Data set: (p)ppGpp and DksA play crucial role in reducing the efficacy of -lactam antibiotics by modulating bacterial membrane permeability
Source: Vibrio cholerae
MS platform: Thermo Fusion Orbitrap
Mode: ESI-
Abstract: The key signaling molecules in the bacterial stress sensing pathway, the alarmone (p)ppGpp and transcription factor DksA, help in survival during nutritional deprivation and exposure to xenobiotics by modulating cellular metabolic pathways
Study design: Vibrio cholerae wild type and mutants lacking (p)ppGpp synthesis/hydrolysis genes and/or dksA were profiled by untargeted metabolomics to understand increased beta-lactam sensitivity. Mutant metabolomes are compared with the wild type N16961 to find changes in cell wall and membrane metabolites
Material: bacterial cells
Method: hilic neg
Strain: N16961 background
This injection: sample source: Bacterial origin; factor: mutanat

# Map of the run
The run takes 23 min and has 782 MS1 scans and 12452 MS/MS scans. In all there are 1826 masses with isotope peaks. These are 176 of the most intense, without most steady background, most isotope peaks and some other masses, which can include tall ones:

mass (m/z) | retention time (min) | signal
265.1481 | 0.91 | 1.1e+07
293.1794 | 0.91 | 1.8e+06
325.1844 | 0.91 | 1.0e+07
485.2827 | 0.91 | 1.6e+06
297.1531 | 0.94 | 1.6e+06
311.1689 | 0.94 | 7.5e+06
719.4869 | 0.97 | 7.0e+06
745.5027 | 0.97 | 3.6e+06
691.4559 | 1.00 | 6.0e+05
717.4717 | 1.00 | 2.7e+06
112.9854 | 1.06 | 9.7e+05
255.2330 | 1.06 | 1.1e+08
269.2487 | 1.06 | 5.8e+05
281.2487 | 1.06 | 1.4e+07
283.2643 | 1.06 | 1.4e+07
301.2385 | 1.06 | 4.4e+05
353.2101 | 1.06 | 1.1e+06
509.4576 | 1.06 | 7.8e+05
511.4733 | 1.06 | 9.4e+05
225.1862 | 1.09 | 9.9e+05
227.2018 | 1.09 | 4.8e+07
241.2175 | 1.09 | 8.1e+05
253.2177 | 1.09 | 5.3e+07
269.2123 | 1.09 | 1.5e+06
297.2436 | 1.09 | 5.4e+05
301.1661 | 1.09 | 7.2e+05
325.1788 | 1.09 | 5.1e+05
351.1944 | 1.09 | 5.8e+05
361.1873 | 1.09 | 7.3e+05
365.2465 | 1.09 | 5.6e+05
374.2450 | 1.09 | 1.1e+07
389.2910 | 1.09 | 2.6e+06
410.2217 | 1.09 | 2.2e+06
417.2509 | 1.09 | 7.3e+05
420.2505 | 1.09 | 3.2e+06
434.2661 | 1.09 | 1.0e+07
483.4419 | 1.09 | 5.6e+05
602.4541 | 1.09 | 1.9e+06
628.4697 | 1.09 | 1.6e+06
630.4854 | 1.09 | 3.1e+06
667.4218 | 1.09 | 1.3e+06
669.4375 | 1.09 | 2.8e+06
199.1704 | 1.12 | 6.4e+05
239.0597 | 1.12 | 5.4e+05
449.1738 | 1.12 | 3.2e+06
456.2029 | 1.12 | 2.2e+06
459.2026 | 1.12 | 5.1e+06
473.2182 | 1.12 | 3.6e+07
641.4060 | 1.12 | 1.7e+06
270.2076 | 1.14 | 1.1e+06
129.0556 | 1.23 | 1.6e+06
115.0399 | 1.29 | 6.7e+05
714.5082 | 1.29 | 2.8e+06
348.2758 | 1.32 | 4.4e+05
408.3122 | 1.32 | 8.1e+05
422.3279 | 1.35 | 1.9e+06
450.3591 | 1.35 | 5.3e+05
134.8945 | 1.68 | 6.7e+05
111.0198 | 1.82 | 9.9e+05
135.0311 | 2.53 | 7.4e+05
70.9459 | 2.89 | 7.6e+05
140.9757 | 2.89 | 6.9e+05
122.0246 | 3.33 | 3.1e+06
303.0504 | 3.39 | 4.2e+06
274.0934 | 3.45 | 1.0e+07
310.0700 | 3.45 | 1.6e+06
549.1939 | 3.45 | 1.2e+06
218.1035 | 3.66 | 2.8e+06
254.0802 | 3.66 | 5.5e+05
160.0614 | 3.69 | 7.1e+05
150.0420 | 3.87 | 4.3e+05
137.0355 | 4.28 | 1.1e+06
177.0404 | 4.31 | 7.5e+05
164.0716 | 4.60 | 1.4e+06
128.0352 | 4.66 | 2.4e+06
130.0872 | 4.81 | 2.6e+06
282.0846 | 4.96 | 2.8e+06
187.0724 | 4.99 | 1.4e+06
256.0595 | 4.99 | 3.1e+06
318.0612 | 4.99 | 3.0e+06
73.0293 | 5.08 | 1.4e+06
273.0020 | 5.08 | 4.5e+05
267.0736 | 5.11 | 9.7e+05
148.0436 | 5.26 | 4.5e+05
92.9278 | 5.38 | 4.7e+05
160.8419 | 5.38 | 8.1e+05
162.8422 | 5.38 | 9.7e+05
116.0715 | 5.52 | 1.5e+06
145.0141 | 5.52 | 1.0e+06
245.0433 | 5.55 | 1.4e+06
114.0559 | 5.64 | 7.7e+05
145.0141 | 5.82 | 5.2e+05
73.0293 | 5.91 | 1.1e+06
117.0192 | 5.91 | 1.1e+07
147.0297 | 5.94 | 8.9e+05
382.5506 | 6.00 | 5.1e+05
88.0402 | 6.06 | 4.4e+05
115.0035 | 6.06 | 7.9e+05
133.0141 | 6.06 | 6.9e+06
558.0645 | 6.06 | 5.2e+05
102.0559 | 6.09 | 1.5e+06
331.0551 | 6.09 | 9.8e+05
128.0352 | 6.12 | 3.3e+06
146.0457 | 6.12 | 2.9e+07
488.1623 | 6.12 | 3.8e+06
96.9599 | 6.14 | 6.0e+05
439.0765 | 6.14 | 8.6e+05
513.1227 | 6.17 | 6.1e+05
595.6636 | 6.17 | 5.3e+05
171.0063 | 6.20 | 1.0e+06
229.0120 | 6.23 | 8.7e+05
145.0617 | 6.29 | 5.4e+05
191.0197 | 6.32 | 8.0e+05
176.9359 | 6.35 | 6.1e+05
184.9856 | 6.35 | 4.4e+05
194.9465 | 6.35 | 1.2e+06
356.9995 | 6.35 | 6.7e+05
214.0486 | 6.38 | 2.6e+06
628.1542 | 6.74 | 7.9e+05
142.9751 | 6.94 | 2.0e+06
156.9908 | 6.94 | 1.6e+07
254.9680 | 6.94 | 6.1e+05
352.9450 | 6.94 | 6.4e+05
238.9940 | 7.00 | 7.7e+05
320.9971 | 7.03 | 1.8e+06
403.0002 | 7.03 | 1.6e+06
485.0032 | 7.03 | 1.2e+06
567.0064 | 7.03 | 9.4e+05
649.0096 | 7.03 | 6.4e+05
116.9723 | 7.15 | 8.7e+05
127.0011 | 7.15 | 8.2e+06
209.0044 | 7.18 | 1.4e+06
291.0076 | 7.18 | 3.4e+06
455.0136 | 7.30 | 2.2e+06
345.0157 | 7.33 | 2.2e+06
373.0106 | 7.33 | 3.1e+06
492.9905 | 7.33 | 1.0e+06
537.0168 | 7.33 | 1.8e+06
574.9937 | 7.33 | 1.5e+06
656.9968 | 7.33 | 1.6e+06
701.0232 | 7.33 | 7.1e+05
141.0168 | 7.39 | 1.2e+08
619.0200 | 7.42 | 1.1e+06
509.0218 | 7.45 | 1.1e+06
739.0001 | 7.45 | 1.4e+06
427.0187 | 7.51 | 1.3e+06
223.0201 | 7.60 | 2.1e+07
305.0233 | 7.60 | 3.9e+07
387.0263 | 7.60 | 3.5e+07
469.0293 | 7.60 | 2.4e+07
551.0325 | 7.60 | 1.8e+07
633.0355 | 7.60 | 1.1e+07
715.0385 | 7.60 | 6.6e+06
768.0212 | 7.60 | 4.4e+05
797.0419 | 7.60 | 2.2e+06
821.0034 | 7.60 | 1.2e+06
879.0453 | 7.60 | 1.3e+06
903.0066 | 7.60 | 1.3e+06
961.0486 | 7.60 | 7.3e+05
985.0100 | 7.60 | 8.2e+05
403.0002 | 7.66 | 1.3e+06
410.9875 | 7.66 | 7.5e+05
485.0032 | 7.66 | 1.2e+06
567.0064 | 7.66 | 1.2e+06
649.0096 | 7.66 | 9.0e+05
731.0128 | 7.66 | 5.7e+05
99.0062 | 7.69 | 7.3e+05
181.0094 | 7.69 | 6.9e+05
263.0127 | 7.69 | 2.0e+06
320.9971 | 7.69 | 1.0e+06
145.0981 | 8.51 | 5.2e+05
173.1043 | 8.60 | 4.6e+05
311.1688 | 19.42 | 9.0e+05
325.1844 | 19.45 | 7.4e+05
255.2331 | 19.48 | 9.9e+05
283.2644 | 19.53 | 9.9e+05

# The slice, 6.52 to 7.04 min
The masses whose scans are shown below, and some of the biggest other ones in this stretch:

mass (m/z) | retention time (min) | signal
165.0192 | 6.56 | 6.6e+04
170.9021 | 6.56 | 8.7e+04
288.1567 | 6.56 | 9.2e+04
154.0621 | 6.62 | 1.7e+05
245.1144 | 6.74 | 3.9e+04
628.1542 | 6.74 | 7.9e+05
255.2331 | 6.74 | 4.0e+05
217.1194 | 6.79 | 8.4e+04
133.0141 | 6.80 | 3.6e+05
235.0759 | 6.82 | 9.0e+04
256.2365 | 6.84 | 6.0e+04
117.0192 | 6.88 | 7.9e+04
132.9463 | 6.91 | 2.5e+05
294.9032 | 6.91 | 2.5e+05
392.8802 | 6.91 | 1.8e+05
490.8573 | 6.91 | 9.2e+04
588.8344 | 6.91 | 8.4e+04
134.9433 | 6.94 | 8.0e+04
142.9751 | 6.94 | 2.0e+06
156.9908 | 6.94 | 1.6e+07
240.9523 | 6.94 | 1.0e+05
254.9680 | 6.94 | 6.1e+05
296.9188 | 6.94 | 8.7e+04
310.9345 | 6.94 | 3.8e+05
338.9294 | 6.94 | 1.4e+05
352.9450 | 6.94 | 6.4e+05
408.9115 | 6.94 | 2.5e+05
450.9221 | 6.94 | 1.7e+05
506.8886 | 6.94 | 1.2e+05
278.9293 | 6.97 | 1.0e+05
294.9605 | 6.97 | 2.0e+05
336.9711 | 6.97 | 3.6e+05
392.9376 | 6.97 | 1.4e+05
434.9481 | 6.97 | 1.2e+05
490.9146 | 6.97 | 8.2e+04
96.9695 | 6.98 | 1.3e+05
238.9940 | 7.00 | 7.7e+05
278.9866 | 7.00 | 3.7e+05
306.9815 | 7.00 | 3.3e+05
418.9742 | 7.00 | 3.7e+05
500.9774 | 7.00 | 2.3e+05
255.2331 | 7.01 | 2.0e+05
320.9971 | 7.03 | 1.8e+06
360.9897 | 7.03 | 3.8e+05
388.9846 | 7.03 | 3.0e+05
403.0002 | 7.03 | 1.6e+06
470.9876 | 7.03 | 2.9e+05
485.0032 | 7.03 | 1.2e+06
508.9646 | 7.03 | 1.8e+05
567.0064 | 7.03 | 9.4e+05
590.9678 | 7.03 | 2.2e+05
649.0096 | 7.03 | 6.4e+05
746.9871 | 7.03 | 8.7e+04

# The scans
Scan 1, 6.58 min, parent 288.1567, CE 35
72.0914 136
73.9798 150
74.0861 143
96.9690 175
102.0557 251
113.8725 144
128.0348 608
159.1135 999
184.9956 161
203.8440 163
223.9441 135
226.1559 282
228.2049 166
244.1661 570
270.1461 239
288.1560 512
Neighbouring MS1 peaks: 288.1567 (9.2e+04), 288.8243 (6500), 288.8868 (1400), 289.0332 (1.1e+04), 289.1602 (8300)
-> Likely formula C12H23N3O5 ([M-H]-, ion C12H22N3O5-). Estimated probability 0.70.
Assigned peaks: 102.0557 C4H8NO2- loss of C8H14N2O3; 128.0348 C5H6NO3- loss of C7H16N2O2; 159.1135 C7H15N2O2- loss of C5H7NO3; 226.1559 C11H20N3O2- loss of CH2O3; 244.1661 C11H22N3O3- loss of CO2; 288.1560 C12H22N3O5- (precursor)

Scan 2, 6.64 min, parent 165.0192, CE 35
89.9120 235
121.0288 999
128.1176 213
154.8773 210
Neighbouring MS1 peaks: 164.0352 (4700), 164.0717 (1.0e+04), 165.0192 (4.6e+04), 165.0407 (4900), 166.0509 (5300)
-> Likely formula C8H6O4 ([M-H]-, ion C8H5O4-). Estimated probability 0.93.
Assigned peaks: 121.0288 C7H5O2- loss of CO2

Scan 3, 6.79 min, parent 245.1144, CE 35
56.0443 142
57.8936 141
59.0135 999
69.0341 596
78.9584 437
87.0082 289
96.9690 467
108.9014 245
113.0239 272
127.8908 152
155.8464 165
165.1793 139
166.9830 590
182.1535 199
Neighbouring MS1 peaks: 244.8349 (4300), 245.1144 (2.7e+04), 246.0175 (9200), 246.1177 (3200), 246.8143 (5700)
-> Ion formula probably C10H17N2O5-. The call may need more than this one scan. Some main peaks are unassigned, so the spectrum may be mixed.

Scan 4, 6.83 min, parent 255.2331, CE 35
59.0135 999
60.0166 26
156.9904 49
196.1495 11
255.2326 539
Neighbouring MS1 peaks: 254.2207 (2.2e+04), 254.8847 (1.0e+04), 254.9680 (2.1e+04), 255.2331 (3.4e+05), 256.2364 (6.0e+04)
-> Likely formula C16H32O2 ([M-H]-, ion C16H31O2-). Estimated probability 0.94. Likely class: Fatty Acyls.
Assigned peaks: 59.0135 C2H3O2- loss of C14H28; 255.2326 C16H31O2- (precursor)

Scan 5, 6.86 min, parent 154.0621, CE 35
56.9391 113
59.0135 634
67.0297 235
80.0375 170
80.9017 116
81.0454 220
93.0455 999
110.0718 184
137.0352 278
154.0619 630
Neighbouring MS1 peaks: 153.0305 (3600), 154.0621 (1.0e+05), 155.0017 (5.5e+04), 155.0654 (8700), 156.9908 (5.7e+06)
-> C6H9N3O2, [M-H]-: histidine or an isomer (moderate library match). NC(Cc1cnc[nH]1)C(=O)O.
Assigned peaks: 67.0297 C3H3N2- loss of C3H5NO2; 80.0375 C4H4N2-•; 81.0454 C4H5N2- loss of C2H3NO2; 93.0455 C5H5N2- loss of CH3NO2; 110.0718 C5H8N3- loss of CO2; 137.0352 C6H5N2O2- loss of NH3; 154.0619 C6H8N3O2- (precursor)

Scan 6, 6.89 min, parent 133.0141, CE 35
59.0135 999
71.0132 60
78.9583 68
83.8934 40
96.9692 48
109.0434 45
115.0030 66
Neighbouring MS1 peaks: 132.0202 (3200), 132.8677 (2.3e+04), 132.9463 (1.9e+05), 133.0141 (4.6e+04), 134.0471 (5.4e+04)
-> Composition C4H5O5-; not identified further. Estimated probability 1.00.
Assigned peaks: 59.0135 C2H3O2- loss of C2H2O3; 71.0132 C3H3O2- loss of CH2O3; 115.0030 C4H3O4- loss of H2O

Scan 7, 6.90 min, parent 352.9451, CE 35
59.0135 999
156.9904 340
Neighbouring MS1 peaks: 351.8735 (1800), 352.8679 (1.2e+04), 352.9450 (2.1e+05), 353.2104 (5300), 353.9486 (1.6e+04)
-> Reads as salt cluster ion (C6H12O10PK2-). Estimated probability 0.96.

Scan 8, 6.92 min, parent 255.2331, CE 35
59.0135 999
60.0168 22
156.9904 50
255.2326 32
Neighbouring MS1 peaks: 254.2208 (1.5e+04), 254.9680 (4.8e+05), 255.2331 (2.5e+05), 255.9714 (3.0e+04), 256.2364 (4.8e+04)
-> Likely formula C16H32O2 ([M-H]-, ion C16H31O2-). Estimated probability 0.94.
Assigned peaks: 59.0135 C2H3O2- loss of C14H28; 255.2326 C16H31O2- (precursor)

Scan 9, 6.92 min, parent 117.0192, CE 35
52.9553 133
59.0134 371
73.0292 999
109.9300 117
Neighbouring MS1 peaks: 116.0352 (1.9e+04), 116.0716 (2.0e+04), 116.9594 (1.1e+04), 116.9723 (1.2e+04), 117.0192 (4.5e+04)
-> Composition C4H5O4-; not identified further. Estimated probability 0.90.
Assigned peaks: 59.0134 C2H3O2- loss of C2H2O2; 73.0292 C3H5O2- loss of CO2

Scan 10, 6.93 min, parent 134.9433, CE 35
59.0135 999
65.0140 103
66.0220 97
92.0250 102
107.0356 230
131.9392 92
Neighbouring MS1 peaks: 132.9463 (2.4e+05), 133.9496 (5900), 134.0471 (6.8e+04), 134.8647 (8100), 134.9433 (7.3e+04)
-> Likely inorganic or metal-containing ion. This scan alone may not settle the call. Estimated probability 0.78.

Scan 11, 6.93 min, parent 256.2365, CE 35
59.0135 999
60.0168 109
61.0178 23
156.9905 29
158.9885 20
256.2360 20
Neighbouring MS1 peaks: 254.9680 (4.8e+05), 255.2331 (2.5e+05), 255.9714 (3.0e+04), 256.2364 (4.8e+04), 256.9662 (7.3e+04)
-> Likely formula C16H32O2 ([M-H]-, ion C16H31O2-). Estimated probability 0.88. Likely class: Fatty Acyls. The selected precursor is its M+1 isotope peak. The spectrum may be mixed.

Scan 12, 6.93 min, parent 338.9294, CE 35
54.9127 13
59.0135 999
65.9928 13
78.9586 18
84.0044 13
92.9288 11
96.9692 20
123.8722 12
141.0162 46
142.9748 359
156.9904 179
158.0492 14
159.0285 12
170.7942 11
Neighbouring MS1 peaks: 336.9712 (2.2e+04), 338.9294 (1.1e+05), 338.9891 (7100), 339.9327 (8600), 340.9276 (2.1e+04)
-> Reads as salt cluster ion (C5H10O10PK2-). Estimated probability 0.94.

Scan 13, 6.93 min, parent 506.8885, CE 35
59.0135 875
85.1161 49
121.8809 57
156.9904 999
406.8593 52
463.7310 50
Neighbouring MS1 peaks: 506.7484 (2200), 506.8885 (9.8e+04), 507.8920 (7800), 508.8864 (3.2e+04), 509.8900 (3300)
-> Reads as salt cluster ion (C4H10O17P2Na5-). This scan alone may not settle the call. Estimated probability 0.71.

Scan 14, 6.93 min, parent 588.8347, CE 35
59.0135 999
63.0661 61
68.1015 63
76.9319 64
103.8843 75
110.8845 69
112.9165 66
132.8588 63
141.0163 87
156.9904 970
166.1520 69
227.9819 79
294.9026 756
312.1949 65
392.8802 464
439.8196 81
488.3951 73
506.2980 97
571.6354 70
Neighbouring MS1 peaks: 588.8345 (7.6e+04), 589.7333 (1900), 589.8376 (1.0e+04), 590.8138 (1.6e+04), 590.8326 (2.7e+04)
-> Reads as salt cluster ion (C8H7O14ClF3Na4K2-). Estimated probability 0.64.

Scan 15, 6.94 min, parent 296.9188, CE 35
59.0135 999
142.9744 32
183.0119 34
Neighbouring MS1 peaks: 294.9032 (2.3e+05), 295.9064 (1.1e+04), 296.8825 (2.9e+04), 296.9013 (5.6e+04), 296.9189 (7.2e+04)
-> Reads as salt cluster ion (C3H8O9PK2-). Estimated probability 0.95. The spectrum may be mixed.

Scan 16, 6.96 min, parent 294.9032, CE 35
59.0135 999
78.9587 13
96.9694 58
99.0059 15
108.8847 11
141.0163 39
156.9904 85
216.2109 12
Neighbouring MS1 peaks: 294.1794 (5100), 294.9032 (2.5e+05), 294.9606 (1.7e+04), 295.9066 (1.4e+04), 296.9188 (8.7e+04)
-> Reads as salt cluster ion (C4H6O8ClK2-). Estimated probability 0.97.

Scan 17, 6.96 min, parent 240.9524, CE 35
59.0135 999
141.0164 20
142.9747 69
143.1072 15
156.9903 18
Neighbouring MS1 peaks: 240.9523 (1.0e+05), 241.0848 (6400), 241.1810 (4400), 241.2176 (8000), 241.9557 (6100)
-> Reads as salt cluster ion (C5H7O6K2-). Estimated probability 0.97.

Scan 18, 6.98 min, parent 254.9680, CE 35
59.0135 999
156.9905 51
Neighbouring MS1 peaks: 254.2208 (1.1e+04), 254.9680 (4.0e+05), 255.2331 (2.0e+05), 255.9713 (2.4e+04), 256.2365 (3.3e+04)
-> Reads as salt cluster ion (C6H9O6K2-). Estimated probability 0.97.

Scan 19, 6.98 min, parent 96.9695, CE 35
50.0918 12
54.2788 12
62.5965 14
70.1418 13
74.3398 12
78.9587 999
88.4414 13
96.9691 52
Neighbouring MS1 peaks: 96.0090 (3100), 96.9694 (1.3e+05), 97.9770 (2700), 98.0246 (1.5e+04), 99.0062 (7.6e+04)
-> Composition H2O4P-; not identified further. Possibly formed in the source. Estimated probability 0.97.
Assigned peaks: 78.9587 O3P- loss of H2O; 96.9691 H2O4P- (precursor)

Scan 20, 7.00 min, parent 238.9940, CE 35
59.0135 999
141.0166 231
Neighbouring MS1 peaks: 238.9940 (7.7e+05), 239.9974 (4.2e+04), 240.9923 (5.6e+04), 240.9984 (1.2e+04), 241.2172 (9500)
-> Reads as salt cluster ion (C4H9O8PNa-). Estimated probability 0.97.

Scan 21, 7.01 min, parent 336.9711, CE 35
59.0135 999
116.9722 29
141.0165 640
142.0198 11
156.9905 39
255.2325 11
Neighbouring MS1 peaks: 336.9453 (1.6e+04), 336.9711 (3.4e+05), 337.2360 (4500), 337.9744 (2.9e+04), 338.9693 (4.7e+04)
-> Reads as salt cluster ion (C8H12O8NaK2-). Estimated probability 0.82.

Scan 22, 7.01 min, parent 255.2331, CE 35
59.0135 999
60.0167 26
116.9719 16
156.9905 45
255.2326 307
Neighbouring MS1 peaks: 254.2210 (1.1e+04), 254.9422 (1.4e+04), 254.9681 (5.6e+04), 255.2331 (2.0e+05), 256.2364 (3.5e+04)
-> Likely formula C16H32O2 ([M-H]-, ion C16H31O2-). Estimated probability 0.94.
Assigned peaks: 59.0135 C2H3O2- loss of C14H28; 255.2326 C16H31O2- (precursor)

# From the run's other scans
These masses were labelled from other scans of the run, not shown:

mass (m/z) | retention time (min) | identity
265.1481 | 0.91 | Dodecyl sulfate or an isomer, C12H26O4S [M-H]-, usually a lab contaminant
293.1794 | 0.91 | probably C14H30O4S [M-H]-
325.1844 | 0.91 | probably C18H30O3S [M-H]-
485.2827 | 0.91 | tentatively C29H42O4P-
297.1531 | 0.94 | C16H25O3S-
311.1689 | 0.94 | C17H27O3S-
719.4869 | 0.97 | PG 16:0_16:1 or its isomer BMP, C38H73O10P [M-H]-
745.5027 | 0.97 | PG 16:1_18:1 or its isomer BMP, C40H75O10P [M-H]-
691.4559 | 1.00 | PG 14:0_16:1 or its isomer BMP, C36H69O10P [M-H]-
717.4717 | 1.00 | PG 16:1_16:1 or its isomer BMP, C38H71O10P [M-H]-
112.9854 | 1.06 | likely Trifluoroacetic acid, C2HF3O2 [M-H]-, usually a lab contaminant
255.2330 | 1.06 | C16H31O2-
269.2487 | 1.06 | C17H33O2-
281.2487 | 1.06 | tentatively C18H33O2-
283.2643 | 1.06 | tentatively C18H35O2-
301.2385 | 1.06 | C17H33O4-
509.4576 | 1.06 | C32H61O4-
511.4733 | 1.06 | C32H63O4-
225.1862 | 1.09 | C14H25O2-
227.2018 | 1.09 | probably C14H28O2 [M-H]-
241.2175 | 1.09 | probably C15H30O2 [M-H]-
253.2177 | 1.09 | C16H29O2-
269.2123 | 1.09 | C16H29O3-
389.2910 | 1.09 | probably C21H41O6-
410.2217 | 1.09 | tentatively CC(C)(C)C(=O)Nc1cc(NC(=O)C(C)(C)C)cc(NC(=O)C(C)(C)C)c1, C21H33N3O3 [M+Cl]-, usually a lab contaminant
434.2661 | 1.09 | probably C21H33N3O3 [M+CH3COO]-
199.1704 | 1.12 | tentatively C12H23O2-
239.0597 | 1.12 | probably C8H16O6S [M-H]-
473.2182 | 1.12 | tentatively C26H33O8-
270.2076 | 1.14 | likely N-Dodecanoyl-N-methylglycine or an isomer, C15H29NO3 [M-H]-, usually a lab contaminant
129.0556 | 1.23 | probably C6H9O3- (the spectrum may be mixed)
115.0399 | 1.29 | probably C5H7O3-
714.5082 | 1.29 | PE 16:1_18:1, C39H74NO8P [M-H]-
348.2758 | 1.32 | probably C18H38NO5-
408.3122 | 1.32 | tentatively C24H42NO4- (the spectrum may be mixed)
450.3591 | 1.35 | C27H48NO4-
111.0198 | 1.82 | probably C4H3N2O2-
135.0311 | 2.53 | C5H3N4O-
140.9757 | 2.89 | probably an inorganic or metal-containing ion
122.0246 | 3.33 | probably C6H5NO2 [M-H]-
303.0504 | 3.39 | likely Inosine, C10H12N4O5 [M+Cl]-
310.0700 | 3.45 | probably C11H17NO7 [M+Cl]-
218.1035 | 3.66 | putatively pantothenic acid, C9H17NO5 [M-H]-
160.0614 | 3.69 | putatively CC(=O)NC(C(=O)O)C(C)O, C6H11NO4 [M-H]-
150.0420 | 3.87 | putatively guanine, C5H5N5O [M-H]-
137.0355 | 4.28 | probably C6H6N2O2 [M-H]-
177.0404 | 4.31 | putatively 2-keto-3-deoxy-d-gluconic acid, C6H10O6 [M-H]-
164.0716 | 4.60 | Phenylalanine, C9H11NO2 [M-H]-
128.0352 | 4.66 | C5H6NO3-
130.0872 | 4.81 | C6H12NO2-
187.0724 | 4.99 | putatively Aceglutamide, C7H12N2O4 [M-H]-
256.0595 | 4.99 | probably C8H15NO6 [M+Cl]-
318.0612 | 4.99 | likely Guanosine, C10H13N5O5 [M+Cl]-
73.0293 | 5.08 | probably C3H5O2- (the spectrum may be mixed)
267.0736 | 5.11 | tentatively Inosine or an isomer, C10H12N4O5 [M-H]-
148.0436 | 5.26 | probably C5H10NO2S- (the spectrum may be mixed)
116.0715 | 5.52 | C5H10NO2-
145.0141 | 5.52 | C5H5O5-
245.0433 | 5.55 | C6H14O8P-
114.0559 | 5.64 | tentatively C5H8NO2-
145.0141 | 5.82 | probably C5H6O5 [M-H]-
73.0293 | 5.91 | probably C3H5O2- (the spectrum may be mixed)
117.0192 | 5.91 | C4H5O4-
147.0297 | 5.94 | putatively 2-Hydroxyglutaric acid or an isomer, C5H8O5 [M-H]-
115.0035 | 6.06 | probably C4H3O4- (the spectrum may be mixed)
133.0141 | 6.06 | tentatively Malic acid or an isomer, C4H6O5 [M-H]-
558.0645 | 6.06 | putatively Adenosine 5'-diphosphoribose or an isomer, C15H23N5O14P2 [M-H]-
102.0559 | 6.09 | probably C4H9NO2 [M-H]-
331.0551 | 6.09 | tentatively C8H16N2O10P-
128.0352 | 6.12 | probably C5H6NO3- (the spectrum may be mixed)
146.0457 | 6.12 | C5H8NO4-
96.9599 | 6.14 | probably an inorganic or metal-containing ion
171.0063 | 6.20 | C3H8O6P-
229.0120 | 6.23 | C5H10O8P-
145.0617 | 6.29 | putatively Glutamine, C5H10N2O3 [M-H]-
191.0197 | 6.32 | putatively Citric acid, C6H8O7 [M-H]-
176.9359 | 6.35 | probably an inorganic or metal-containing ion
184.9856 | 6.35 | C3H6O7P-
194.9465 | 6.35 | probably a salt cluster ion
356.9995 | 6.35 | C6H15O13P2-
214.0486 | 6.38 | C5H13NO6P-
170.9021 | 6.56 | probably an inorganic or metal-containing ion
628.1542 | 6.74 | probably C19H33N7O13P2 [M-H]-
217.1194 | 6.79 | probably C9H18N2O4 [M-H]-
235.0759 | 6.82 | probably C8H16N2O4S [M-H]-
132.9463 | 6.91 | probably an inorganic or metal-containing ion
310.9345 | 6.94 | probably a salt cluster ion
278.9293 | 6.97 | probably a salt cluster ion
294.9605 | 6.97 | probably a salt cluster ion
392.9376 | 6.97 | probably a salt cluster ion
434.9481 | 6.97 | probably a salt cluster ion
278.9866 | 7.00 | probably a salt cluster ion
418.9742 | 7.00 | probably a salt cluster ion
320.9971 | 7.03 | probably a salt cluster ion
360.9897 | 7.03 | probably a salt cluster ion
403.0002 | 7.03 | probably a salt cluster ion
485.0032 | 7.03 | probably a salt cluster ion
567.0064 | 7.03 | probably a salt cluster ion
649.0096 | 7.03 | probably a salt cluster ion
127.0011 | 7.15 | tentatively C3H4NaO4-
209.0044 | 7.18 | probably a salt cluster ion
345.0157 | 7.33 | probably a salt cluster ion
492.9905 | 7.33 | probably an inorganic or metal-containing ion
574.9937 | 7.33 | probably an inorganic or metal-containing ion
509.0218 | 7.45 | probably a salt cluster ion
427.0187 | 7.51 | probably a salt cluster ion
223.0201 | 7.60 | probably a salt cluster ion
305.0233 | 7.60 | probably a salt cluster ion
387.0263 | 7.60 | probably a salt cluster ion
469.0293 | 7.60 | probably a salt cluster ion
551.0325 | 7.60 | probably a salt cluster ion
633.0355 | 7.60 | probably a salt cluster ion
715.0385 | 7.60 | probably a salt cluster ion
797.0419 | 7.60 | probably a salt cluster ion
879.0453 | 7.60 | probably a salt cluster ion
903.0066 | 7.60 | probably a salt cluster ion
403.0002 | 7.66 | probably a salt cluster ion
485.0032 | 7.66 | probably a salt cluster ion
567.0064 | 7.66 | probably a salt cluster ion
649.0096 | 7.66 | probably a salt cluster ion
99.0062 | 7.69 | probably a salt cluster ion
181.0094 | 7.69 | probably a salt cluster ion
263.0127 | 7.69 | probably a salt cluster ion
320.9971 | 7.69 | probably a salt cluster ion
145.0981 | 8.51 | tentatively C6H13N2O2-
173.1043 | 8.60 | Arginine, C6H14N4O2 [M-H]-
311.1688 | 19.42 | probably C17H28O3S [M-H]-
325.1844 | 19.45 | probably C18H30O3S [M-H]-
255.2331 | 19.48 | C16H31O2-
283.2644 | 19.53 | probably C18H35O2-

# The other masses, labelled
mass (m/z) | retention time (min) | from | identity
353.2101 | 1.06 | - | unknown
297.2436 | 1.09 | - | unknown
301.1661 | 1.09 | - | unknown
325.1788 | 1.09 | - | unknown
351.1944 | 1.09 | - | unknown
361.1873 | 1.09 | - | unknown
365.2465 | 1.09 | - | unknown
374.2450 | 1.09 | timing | probably [M-H]- of the molecule that gives 410.2217 (C21H33N3O3), usually a lab contaminant
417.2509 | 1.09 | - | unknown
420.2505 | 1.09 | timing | probably [M+HCOO]- of the molecule that gives 410.2217 (C21H33N3O3), usually a lab contaminant
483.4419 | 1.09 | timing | probably [2M-H]- of the molecule that gives 241.2175 (C15H30O2)
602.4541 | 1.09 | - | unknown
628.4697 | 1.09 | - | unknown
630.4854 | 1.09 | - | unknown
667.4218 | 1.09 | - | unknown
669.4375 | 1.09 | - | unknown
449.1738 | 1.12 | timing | probably [M+Cl]- of the molecule that gives 473.2182 (tentatively C24H30O6)
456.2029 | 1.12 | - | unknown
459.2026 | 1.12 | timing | probably [M+HCOO]- of the molecule that gives 473.2182 (tentatively C24H30O6)
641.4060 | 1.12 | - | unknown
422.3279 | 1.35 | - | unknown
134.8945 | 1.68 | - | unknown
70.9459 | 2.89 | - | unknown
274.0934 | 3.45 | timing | probably [M-H]- of the molecule that gives 310.0700 (C11H17NO7)
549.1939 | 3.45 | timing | probably [2M-H]- of the molecule that gives 310.0700 (C11H17NO7)
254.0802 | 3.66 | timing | probably [M+Cl]- of the molecule that gives 218.1035 (putatively pantothenic acid)
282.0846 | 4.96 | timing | probably [M-H]- of the molecule that gives 318.0612 (likely Guanosine)
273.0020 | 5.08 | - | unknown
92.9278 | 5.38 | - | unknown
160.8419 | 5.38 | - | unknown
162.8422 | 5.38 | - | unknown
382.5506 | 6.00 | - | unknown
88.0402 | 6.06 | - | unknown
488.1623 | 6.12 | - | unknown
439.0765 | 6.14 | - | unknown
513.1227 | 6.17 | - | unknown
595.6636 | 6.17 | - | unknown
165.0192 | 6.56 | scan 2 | probably C8H6O4 [M-H]-
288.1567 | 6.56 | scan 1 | probably C12H23N3O5 [M-H]-
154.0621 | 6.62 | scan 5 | tentatively histidine or an isomer, C6H9N3O2 [M-H]-
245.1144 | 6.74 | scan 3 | tentatively C10H17N2O5- (the spectrum may be mixed)
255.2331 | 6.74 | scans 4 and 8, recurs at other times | probably C16H32O2 [M-H]- (perhaps background, or a peak's tail)
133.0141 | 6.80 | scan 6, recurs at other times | C4H5O5- (perhaps background, or a peak's tail)
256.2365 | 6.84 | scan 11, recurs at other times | perhaps an isotope peak of C16H31O2- (perhaps background, or a peak's tail)
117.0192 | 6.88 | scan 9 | C4H5O4-
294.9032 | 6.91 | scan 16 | probably a salt cluster ion
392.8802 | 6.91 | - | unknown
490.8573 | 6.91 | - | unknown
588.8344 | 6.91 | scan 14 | probably a salt cluster ion
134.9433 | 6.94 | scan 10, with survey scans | probably an isotope peak of 132.9463
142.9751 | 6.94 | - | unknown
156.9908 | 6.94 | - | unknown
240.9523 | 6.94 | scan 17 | probably a salt cluster ion
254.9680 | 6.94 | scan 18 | probably a salt cluster ion
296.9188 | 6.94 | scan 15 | probably a salt cluster ion
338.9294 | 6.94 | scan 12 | probably a salt cluster ion
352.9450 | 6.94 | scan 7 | probably a salt cluster ion
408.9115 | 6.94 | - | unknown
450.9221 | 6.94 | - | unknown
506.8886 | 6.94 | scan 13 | probably a salt cluster ion
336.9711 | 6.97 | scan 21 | probably a salt cluster ion
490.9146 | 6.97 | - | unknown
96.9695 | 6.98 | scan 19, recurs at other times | probably H2O4P- (perhaps background, or a peak's tail)
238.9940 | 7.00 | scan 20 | probably a salt cluster ion
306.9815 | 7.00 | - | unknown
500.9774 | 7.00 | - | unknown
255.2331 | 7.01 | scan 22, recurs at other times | probably C16H32O2 [M-H]- (perhaps background, or a peak's tail)
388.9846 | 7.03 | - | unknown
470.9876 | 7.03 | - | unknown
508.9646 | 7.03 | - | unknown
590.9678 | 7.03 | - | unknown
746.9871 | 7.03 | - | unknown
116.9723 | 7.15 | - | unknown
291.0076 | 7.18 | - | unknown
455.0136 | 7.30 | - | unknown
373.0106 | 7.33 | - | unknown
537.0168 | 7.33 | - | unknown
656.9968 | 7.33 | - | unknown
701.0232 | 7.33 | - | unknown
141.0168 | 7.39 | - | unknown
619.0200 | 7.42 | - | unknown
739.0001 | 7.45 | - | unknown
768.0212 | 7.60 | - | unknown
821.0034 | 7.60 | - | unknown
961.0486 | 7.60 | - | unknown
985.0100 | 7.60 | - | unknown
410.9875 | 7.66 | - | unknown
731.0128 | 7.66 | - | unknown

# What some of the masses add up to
- At 1.09 min, 3 masses probably come from one molecule, tentatively CC(C)(C)C(=O)Nc1cc(NC(=O)C(C)(C)C)cc(NC(=O)C(C)(C)C)c1 (C21H33N3O3), usually a lab contaminant: 410.2217 [M+Cl]-, 374.2450 [M-H]- and 420.2505 [M+HCOO]-.
- At 1.09 min, 2 masses probably come from one molecule, C15H30O2: 241.2175 [M-H]- and 483.4419 [2M-H]-.
- At 1.12 min, 3 masses probably come from one molecule, C24H30O6: 473.2182 [M+CH3COO]-, 459.2026 [M+HCOO]- and 449.1738 [M+Cl]-.
- At 3.45 min, 3 masses probably come from one molecule, C11H17NO7: 310.0700 [M+Cl]-, 274.0934 [M-H]- and 549.1939 [2M-H]-.
- At 3.66 min, 2 masses probably come from one molecule, putatively pantothenic acid (C9H17NO5): 218.1035 [M-H]- and 254.0802 [M+Cl]-.
- At 4.99 min, 2 masses probably come from one molecule, likely Guanosine (C10H13N5O5): 318.0612 [M+Cl]- and 282.0846 [M-H]-.